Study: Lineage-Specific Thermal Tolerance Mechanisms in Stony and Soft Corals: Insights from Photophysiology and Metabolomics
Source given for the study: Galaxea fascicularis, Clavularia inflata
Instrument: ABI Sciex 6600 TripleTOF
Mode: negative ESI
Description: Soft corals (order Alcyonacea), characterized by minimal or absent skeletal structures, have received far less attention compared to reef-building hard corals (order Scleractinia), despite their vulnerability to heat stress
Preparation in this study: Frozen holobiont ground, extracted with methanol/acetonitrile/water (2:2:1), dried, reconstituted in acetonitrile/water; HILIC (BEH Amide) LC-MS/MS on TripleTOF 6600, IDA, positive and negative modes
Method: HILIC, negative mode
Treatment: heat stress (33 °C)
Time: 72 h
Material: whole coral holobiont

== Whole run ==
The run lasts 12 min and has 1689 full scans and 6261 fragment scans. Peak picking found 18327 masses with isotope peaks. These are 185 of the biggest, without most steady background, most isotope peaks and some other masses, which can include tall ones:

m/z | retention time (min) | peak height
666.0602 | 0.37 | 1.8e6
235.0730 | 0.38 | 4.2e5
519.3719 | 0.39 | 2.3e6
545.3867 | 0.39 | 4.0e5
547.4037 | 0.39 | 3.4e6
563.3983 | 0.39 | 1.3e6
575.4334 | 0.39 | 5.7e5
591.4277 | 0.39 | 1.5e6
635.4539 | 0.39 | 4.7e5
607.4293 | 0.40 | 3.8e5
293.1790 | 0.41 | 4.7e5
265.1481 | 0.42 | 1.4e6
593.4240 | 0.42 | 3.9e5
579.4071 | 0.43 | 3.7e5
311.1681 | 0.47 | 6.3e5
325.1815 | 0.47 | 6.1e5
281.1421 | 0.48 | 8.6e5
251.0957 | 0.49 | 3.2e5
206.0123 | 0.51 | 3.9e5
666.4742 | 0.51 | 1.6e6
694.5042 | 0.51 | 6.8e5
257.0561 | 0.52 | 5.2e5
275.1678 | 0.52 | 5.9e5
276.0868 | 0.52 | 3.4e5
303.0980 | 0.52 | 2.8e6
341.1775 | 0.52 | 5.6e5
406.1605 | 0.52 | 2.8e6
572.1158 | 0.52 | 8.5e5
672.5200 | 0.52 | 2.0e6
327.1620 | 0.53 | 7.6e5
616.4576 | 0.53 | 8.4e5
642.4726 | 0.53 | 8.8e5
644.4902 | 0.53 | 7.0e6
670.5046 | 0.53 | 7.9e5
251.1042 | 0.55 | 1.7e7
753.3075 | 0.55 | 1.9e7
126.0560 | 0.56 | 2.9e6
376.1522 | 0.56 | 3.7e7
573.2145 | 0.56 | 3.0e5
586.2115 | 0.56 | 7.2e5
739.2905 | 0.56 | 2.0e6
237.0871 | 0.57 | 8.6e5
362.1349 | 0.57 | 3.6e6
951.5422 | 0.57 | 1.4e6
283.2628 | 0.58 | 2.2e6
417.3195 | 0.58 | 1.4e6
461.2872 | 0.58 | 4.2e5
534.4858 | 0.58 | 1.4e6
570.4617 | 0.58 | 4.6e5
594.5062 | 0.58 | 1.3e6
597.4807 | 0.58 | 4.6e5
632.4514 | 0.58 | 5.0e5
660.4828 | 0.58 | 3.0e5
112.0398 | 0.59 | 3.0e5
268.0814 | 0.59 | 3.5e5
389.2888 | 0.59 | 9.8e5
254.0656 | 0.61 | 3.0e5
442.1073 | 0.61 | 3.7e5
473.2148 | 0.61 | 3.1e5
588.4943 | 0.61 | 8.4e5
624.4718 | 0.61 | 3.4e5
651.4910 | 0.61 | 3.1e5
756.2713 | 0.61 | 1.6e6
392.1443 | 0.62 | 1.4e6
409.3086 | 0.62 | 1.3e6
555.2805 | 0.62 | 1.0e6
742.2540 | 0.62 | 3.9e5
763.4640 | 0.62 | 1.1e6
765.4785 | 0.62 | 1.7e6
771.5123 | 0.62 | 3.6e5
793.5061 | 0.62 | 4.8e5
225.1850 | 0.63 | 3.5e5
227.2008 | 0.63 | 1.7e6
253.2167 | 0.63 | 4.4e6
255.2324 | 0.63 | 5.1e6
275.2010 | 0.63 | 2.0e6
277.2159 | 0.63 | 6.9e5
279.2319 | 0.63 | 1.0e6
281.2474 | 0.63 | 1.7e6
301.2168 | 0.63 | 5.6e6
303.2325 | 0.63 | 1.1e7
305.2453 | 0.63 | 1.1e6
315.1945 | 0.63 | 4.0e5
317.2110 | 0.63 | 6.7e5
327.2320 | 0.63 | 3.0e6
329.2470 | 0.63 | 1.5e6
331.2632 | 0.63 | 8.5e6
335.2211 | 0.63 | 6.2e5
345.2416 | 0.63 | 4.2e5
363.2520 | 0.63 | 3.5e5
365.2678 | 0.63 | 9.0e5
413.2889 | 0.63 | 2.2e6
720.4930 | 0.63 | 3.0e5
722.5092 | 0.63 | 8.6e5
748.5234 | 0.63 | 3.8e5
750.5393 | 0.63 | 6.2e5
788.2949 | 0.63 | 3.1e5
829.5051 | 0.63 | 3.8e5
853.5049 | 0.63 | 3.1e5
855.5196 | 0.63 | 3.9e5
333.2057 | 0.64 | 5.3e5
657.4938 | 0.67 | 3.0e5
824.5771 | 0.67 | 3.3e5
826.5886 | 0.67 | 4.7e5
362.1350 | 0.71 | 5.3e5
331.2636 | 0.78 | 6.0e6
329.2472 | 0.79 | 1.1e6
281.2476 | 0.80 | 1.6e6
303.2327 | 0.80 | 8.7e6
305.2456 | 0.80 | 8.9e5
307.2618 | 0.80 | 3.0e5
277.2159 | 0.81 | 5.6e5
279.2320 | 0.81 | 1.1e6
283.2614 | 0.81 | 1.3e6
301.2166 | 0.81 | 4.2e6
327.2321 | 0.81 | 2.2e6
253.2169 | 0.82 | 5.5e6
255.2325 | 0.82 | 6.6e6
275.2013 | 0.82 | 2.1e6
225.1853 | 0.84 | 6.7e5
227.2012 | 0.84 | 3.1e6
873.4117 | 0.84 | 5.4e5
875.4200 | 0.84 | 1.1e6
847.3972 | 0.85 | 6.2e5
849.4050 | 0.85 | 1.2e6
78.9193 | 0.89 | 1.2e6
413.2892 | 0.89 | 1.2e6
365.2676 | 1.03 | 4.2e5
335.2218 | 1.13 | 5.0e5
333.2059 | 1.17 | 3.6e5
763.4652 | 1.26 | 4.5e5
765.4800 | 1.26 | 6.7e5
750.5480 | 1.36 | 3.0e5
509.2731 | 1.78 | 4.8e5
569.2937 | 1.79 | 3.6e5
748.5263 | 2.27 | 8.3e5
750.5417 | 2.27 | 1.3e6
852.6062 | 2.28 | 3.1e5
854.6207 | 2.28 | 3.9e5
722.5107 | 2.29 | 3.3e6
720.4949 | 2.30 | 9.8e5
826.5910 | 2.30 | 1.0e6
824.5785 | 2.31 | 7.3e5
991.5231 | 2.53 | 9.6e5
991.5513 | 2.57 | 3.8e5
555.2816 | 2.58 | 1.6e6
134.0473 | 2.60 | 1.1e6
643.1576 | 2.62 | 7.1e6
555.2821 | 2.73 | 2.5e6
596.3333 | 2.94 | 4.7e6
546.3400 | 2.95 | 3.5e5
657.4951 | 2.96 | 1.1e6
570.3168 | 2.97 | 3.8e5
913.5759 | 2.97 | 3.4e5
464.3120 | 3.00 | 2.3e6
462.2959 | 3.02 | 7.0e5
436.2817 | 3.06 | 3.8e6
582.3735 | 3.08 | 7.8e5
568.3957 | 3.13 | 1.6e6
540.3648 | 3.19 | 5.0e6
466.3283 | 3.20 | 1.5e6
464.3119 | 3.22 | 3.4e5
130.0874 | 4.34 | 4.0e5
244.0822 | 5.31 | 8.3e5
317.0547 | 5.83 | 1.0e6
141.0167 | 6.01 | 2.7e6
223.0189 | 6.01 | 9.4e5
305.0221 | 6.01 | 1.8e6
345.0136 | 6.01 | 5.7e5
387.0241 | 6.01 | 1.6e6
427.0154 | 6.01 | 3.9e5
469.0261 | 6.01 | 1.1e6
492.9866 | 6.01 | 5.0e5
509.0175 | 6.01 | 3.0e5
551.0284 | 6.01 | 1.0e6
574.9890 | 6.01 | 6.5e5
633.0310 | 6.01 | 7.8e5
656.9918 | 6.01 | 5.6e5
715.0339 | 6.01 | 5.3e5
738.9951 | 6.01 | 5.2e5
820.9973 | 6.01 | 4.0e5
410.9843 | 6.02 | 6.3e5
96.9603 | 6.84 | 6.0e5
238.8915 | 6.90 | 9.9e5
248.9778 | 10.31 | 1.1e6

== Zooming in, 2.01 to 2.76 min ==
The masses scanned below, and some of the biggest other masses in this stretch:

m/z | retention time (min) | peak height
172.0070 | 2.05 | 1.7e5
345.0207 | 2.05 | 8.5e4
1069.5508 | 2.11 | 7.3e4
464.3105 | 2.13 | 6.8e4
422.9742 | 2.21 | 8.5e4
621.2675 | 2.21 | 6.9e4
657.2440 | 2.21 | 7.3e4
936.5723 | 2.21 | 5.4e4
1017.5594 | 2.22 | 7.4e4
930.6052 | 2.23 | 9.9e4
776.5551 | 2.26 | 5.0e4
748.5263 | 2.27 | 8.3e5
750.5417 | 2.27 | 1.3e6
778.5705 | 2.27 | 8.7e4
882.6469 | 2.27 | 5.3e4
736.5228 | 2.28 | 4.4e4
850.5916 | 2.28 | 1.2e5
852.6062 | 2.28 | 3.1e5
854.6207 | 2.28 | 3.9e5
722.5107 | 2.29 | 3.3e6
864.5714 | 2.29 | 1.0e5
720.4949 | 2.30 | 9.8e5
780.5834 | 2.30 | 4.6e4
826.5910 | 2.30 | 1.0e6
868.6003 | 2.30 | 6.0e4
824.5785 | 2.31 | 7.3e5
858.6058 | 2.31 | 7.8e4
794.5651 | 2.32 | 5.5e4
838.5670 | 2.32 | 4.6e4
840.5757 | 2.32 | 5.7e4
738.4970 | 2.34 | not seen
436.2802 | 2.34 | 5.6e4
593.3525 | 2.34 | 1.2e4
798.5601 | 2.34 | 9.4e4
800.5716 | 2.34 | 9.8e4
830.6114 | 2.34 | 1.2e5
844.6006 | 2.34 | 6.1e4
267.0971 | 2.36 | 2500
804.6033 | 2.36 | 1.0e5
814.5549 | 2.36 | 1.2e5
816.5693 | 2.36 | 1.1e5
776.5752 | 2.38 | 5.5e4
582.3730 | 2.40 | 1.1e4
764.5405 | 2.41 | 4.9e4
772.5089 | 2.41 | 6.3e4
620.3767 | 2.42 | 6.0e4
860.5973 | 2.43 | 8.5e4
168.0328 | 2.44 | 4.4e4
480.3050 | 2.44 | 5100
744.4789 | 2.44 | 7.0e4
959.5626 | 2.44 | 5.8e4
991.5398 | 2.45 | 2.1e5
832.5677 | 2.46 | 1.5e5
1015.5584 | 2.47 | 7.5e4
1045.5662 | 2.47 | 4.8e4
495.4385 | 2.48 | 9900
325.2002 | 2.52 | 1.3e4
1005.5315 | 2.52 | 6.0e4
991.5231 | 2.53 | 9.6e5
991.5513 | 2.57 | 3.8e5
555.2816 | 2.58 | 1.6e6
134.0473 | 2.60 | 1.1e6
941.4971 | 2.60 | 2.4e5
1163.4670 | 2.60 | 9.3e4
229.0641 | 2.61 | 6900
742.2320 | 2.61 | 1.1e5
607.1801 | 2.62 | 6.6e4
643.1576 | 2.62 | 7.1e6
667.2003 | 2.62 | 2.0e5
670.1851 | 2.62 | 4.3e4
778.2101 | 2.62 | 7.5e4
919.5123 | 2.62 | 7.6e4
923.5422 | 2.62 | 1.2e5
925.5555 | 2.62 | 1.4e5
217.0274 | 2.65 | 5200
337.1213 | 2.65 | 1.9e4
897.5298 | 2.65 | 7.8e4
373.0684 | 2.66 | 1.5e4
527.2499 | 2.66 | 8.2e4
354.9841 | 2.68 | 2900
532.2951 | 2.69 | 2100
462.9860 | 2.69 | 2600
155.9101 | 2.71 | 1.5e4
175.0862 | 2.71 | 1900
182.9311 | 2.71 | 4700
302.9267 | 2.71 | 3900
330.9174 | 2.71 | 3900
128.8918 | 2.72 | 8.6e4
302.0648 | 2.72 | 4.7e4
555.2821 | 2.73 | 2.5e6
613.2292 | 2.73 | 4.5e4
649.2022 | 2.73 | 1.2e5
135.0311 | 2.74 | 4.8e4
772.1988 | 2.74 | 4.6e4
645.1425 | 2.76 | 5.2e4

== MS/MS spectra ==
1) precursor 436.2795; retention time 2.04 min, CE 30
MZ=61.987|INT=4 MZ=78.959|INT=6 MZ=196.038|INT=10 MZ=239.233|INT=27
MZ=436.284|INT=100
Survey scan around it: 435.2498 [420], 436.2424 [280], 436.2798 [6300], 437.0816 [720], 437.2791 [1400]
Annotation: Composition C21H43NO6P-; not identified further. A better scan would help confirm this.

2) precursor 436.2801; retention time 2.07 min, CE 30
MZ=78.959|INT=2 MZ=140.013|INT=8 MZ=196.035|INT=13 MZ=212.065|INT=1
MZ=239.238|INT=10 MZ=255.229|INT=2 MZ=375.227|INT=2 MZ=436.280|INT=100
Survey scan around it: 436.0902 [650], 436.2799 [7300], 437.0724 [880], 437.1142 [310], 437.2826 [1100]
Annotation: Composition C21H43NO6P-; not identified further. A better scan would help confirm this.

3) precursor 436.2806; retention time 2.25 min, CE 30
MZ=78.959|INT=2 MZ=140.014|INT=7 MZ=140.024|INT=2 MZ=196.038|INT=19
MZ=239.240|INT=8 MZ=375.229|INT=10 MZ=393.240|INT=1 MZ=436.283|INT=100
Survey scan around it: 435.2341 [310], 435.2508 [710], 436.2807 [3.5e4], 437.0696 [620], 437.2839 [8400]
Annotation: Composition C21H43NO6P-; not identified further. Class: Glycerophospholipids. May be an in-source fragment.
Assigned peaks:
  78.959 O3P-
  196.038 C5H11NO5P-
  375.229 C19H36O5P- (C2H7NO lost)
  393.240 C19H38O6P- (C2H5N lost)
  436.283 C21H43NO6P- (precursor)

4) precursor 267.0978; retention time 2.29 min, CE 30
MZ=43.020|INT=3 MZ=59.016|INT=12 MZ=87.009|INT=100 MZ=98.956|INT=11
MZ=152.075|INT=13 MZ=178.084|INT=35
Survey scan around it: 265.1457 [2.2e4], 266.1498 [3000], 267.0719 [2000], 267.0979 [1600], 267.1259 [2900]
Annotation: Ion C12H15N2O5-, likely [M-H]- of C12H16N2O5; structure open.
Assigned peaks:
  87.009 C3H3O3-
Possible structures for C12H16N2O5 [M-H]- (probability):
  Musk ambrette, COc1c(C(C)(C)C)cc([N+](=O)[O-])c(C)c1[N+](=O)[O-] (0.49)
  something else (0.51)

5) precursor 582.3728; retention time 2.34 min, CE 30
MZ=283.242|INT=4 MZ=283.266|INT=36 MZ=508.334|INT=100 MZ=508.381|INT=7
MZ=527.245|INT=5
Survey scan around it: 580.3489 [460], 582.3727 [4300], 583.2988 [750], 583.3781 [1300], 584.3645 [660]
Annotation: Best ion formula, uncertain: C28H57NO9P-. A better scan would help confirm this. Some main peaks are unassigned, so the spectrum may be mixed.

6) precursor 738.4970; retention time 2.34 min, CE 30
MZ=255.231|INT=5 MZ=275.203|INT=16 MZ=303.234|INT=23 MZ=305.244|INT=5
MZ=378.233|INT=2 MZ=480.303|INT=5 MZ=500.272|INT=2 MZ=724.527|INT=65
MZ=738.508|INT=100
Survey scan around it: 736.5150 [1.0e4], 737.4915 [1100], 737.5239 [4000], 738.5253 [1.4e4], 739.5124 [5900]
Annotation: Best ion formula, uncertain: C41H71NO8P-. What was isolated is the M+2 isotope of that ion.

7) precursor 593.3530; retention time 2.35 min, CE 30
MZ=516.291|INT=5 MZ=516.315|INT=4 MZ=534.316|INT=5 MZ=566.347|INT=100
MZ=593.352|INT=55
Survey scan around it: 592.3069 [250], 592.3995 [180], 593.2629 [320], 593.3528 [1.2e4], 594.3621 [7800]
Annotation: Formula candidates: C30H49N4O8- 0.11.

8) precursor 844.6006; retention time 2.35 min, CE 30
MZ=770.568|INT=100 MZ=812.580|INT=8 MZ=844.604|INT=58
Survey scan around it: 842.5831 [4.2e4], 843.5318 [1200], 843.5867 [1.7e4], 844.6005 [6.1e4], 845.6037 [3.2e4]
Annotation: Likely the lipid PC 36:2 (C44H84NO8P, [M+CH3COO]-).
Assigned peaks:
  770.568 C43H81NO8P- (C3H6O2 lost)
  812.580 C45H83NO9P- (CH4O lost)
  844.604 C46H87NO10P- (precursor)

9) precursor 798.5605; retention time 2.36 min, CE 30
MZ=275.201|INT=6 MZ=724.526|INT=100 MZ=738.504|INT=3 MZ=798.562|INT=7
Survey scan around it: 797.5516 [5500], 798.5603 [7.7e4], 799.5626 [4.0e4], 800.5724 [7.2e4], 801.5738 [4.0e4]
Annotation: Composition C42H82NNaO9P-; not identified further. This ion alone may not settle the call.
Assigned peaks:
  275.201 C18H27O2-
  798.562 C42H82NNaO9P- (precursor)

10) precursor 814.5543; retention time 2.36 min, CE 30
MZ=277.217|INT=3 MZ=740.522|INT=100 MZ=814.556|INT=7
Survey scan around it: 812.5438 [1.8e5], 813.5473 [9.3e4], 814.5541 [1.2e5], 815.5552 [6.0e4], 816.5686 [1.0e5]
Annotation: Ion C44H81NO10P-, likely [M+CH3COO]- of C42H78NO8P; structure open. Class: Glycerophospholipids.
Assigned peaks:
  740.522 C41H75NO8P- (C3H6O2 lost)
  814.556 C44H81NO10P- (precursor)

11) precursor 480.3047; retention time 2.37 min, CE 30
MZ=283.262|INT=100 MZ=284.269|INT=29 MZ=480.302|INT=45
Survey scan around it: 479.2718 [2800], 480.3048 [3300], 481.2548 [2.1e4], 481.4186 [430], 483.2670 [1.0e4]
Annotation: Likely the lipid LPE 18:0 (C23H48NO7P, [M-H]-).
Assigned peaks:
  283.262 C18H35O2-

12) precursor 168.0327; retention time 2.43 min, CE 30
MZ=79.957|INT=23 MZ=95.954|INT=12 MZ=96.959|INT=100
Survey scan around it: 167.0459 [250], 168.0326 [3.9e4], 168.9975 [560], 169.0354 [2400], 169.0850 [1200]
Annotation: Ion C4H10NO4S-, likely [M-H]- of C4H11NO4S; structure open. Class: Organic sulfuric acids and derivatives.
Assigned peaks:
  96.959 HO4S- (C4H9N lost)
Possible structures for C4H11NO4S [M-H]- (probability):
  [2-(dimethylamino)ethoxy]sulfonic acid, CN(C)CCOS(=O)(=O)O (0.18)
  2-(ethylamino)ethyl hydrogen sulfate, CCNCCOS(=O)(=O)O (0.07)
  (2-amino-2-methylpropyl) hydrogen sulfate, CC(C)(N)COS(=O)(=O)O (0.03)
  something else (0.72)

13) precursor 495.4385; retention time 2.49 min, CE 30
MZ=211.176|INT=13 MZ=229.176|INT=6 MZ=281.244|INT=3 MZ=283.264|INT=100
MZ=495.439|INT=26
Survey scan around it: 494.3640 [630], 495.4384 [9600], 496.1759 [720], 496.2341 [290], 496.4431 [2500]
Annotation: Ion C31H59O4-, likely [M-H]- of C31H60O4; structure open. Class: Fatty Acyls.
Assigned peaks:
  283.264 C18H35O2-
  495.439 C31H59O4- (precursor)
Possible structures for C31H60O4 [M-H]- (probability):
  7-octadecanoyloxytridecanoic acid, CCCCCCCCCCCCCCCCCC(=O)OC(CCCCCC)CCCCCC(=O)O (0.45)
  3-octadecanoyloxytridecanoic acid, CCCCCCCCCCCCCCCCCC(=O)OC(CCCCCCCCCC)CC(=O)O (0.11)
  something else (0.44)

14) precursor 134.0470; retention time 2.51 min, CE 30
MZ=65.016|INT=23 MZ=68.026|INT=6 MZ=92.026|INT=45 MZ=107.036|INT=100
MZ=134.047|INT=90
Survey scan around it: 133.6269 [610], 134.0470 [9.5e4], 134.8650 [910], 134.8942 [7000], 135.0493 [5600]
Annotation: [M-H]- of Adenine (C5H5N5); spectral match. Nc1ncnc2nc[nH]c12 A positional isomer or stereoisomer could give the same spectrum. Belongs to Imidazopyrimidines.
Assigned peaks:
  107.036 C4H3N4- (HCN lost)
  134.047 C5H4N5- (precursor)

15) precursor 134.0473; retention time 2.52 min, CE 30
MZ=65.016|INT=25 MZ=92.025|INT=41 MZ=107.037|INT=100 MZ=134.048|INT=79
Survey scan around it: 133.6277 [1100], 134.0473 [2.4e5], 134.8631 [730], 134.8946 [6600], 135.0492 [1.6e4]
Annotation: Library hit: Adenine; C5H5N5; [M-H]-; Nc1ncnc2nc[nH]c12. (Imidazopyrimidines).
Assigned peaks:
  92.025 C4H2N3- (CH2N2 lost)
  107.037 C4H3N4- (HCN lost)
  134.048 C5H4N5- (precursor)

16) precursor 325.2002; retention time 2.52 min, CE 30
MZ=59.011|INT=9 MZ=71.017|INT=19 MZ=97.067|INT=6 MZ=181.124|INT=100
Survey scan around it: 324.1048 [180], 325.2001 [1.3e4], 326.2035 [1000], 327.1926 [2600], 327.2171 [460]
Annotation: Best ion formula, uncertain: C18H29O5-. A better scan would help confirm this.

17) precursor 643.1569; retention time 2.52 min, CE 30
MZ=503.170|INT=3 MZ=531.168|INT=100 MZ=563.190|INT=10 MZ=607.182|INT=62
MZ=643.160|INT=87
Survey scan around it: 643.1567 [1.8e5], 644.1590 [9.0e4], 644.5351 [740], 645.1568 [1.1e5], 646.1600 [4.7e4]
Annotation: Precursor loses HCl to 607.182, HPO3 to 563.190. Formula candidates: C32H32ClO12- 0.11.

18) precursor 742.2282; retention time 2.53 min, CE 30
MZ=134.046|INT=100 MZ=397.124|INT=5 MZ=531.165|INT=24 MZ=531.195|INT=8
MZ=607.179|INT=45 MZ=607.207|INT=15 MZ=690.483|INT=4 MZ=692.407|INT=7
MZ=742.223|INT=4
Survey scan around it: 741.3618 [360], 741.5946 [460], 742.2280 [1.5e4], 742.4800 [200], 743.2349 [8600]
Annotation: Formula candidates: C43H36NO11- 0.29.

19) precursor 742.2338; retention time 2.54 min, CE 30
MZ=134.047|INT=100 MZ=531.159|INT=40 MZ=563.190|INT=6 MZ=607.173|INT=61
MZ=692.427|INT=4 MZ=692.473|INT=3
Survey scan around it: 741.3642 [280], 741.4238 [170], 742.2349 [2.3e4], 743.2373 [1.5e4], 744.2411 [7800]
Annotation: No annotation.

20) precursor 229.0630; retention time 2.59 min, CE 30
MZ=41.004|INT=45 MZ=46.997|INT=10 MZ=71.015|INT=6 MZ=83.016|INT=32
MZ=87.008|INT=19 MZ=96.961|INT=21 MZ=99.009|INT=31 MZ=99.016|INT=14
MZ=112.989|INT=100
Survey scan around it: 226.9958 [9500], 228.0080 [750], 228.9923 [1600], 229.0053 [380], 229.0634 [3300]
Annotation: By mass alone: 99.009 C4H3O3-, 71.015 C3H3O2-, 41.004 C2HO-.

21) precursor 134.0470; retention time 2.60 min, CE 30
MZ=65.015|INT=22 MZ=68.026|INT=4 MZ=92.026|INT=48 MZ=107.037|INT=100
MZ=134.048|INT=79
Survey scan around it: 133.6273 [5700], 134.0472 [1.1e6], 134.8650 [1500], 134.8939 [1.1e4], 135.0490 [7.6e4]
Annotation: [M-H]- of Adenine (C5H5N5); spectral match. Nc1ncnc2nc[nH]c12. Class: Imidazopyrimidines.
Assigned peaks:
  65.015 C3HN2- (C2H3N3 lost)
  92.026 C4H2N3- (CH2N2 lost)
  107.037 C4H3N4- (HCN lost)
  134.048 C5H4N5- (precursor)

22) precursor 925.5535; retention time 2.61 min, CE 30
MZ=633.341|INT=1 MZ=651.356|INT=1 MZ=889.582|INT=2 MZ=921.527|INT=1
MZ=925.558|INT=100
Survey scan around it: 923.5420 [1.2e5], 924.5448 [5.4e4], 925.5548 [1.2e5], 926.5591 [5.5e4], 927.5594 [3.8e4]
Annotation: Best ion formula, uncertain: C47H87ClO13P-.
Assigned peaks:
  889.582 C47H86O13P- (HCl lost)
  925.558 C47H87ClO13P- (precursor)

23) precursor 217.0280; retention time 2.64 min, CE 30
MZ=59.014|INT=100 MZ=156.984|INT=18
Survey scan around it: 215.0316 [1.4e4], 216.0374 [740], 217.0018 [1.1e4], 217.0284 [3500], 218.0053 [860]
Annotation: Best ion formula, uncertain: C7H9N2O4S-. The spectrum may be mixed.
Assigned peaks:
  59.014 C2H3O2-
  156.984 C5H3NO3S-•

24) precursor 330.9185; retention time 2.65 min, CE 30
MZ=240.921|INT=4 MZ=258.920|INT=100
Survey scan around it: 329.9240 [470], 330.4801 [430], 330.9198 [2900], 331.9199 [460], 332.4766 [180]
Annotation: Likely metal adduct ion.

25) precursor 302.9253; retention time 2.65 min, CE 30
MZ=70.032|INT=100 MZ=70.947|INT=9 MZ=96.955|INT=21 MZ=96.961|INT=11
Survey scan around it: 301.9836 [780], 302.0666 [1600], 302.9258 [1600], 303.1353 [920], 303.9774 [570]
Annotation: Likely inorganic or metal-containing ion. A better scan would help confirm this. The spectrum may be mixed.

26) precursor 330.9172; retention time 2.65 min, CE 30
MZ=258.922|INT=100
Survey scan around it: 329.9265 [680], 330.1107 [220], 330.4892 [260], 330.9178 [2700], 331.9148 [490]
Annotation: Likely metal adduct ion.

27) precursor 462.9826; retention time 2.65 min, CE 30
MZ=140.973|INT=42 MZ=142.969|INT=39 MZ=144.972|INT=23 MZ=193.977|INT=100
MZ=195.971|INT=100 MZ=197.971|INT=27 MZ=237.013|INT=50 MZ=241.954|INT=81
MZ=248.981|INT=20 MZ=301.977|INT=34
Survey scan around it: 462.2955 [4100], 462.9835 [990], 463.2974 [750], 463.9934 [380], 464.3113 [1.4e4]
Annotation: Likely inorganic or metal-containing ion. A better scan would help confirm this. The spectrum may be mixed.

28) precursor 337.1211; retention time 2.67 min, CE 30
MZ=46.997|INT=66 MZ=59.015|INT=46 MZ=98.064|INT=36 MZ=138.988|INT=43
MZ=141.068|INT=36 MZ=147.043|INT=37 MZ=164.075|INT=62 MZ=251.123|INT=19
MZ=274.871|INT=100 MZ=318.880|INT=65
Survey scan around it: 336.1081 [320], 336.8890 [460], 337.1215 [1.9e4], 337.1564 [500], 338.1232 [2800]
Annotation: Best ion formula, uncertain: C16H21N2O4S-. A better scan would help confirm this.

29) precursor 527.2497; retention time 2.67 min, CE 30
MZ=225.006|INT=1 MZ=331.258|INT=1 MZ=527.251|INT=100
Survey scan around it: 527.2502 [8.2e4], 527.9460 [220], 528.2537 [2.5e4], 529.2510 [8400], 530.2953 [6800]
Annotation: Lipid SQMG 14:0 (C23H44O11S, [M-H]-); chains and positions are not fixed. A better scan would help confirm this.
Assigned peaks:
  225.006 C6H9O7S-
  527.251 C23H43O11S- (precursor)

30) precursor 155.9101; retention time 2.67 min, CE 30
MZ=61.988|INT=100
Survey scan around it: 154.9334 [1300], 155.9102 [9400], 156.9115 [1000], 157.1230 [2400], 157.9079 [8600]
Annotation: Likely inorganic or metal-containing ion. A better scan would help confirm this.

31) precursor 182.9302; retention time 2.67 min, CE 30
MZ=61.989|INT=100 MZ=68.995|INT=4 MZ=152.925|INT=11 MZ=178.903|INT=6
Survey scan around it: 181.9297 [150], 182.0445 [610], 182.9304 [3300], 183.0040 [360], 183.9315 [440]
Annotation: Likely inorganic or metal-containing ion. A better scan would help confirm this.

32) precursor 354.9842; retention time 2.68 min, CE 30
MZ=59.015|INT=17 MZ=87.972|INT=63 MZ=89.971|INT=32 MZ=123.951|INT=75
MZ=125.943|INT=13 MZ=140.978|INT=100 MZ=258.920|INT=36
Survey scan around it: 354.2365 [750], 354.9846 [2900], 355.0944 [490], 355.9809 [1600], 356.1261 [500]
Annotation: Formula candidates: C7H9N4O9P2- 0.18.

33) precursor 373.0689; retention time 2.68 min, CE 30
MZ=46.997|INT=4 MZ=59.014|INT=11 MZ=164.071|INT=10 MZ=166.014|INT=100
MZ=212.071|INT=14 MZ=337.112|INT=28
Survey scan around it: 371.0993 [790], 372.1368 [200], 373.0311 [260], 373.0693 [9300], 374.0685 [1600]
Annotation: By mass alone: 59.014 C2H3O2-. Formula candidates: C14H17N2O8S- 0.42.

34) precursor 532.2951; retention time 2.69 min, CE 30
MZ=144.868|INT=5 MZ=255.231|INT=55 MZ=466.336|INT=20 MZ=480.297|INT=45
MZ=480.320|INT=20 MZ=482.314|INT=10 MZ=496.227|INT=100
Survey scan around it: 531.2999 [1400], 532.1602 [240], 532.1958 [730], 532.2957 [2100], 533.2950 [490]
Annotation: Best ion formula, uncertain: C24H50ClNO7P-. What was isolated is the M+2 isotope of that ion.

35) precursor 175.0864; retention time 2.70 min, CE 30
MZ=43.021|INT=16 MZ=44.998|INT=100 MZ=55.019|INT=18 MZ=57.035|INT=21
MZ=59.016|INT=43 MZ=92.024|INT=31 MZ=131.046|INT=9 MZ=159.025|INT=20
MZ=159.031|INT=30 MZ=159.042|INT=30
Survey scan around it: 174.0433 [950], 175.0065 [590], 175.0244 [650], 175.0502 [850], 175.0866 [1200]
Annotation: By mass alone: 57.035 C3H5O-, 55.019 C3H3O-. The spectrum may be mixed.

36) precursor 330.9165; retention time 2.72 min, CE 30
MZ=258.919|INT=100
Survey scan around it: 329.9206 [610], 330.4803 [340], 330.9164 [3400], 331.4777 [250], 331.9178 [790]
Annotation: Likely metal adduct ion.

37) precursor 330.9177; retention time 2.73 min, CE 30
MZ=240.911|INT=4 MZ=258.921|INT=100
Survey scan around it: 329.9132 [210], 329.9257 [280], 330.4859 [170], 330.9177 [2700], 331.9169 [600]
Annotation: Likely metal adduct ion.

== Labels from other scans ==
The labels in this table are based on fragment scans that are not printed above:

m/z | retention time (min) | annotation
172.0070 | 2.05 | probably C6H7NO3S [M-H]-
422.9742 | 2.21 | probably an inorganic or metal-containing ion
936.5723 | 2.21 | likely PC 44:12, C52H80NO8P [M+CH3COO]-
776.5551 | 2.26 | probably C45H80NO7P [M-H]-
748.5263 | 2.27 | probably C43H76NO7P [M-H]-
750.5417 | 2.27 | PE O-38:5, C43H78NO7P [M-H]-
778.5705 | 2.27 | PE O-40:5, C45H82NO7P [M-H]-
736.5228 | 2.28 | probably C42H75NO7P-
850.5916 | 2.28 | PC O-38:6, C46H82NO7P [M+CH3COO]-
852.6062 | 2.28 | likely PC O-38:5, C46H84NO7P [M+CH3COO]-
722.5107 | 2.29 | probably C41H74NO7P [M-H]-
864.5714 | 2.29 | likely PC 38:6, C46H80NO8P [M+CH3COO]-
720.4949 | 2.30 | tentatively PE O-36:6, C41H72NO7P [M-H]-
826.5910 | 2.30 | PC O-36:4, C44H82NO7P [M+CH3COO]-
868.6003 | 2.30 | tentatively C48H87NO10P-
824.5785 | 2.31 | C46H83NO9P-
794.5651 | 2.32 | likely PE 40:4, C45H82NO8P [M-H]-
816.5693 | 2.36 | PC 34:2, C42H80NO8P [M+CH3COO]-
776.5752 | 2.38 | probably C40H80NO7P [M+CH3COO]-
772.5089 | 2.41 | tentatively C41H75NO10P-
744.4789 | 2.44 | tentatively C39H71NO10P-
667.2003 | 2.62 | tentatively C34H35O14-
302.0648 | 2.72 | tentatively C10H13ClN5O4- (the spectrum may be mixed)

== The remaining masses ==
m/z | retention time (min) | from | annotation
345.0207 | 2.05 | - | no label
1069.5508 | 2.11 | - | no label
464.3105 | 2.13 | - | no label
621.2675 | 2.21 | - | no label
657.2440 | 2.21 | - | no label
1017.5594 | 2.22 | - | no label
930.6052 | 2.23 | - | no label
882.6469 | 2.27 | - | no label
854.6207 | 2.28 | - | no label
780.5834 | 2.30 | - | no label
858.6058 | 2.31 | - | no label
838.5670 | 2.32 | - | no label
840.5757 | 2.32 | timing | probably [M+HCOO]- of the molecule that gives 794.5651 (likely PE 40:4)
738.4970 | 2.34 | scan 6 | perhaps an isotope peak of C41H71NO8P- (not in the survey scan, so doubtful)
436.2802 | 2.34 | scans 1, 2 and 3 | probably C21H43NO6P-
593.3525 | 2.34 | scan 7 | no label
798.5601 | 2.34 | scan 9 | probably C42H82NNaO9P-
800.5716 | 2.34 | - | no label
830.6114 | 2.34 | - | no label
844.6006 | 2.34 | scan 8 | likely PC 36:2, C44H84NO8P [M+CH3COO]-
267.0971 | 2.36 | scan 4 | probably C12H16N2O5 [M-H]-
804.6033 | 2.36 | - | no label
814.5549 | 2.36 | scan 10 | probably C42H78NO8P [M+CH3COO]-
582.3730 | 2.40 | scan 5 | tentatively C28H57NO9P- (the spectrum may be mixed)
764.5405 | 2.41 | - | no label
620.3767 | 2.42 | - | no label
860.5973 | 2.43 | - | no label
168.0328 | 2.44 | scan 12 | probably C4H11NO4S [M-H]-
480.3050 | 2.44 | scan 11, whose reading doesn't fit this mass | no label
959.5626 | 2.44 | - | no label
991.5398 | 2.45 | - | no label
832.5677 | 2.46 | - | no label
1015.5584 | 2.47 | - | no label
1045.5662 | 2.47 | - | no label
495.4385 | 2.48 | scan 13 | probably C31H60O4 [M-H]-
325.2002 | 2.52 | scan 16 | tentatively C18H29O5-
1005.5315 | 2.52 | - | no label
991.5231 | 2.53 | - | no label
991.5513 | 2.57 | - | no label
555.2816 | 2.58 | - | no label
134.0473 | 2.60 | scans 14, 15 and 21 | putatively Adenine, C5H5N5 [M-H]-
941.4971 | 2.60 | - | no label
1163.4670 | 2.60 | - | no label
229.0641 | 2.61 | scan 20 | no label
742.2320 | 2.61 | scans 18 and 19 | no label
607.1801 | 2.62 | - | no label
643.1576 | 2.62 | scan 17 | no label
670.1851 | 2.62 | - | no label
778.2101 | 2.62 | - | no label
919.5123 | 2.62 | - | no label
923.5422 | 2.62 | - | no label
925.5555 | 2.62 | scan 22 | tentatively C47H87ClO13P-
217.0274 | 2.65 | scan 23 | tentatively C7H9N2O4S- (the spectrum may be mixed)
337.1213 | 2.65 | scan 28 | tentatively C16H21N2O4S-
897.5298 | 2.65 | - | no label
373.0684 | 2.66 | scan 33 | no label
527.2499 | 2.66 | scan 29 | likely SQMG 14:0, C23H44O11S [M-H]-
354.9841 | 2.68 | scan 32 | no label
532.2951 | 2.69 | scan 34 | perhaps an isotope peak of C24H50ClNO7P-
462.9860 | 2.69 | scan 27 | probably an inorganic or metal-containing ion
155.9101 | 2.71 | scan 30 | probably an inorganic or metal-containing ion
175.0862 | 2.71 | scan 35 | no label
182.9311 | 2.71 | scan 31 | probably an inorganic or metal-containing ion
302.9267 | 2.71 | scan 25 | probably an inorganic or metal-containing ion
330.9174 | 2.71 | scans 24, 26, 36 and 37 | probably a metal adduct ion
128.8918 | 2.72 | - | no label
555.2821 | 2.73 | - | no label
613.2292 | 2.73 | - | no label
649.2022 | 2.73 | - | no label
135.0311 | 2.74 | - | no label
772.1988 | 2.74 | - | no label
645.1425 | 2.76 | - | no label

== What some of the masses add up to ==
- At 2.32 min, 2 masses probably come from one molecule, likely PE 40:4 (C45H82NO8P): 794.5651 [M-H]- and 840.5757 [M+HCOO]-.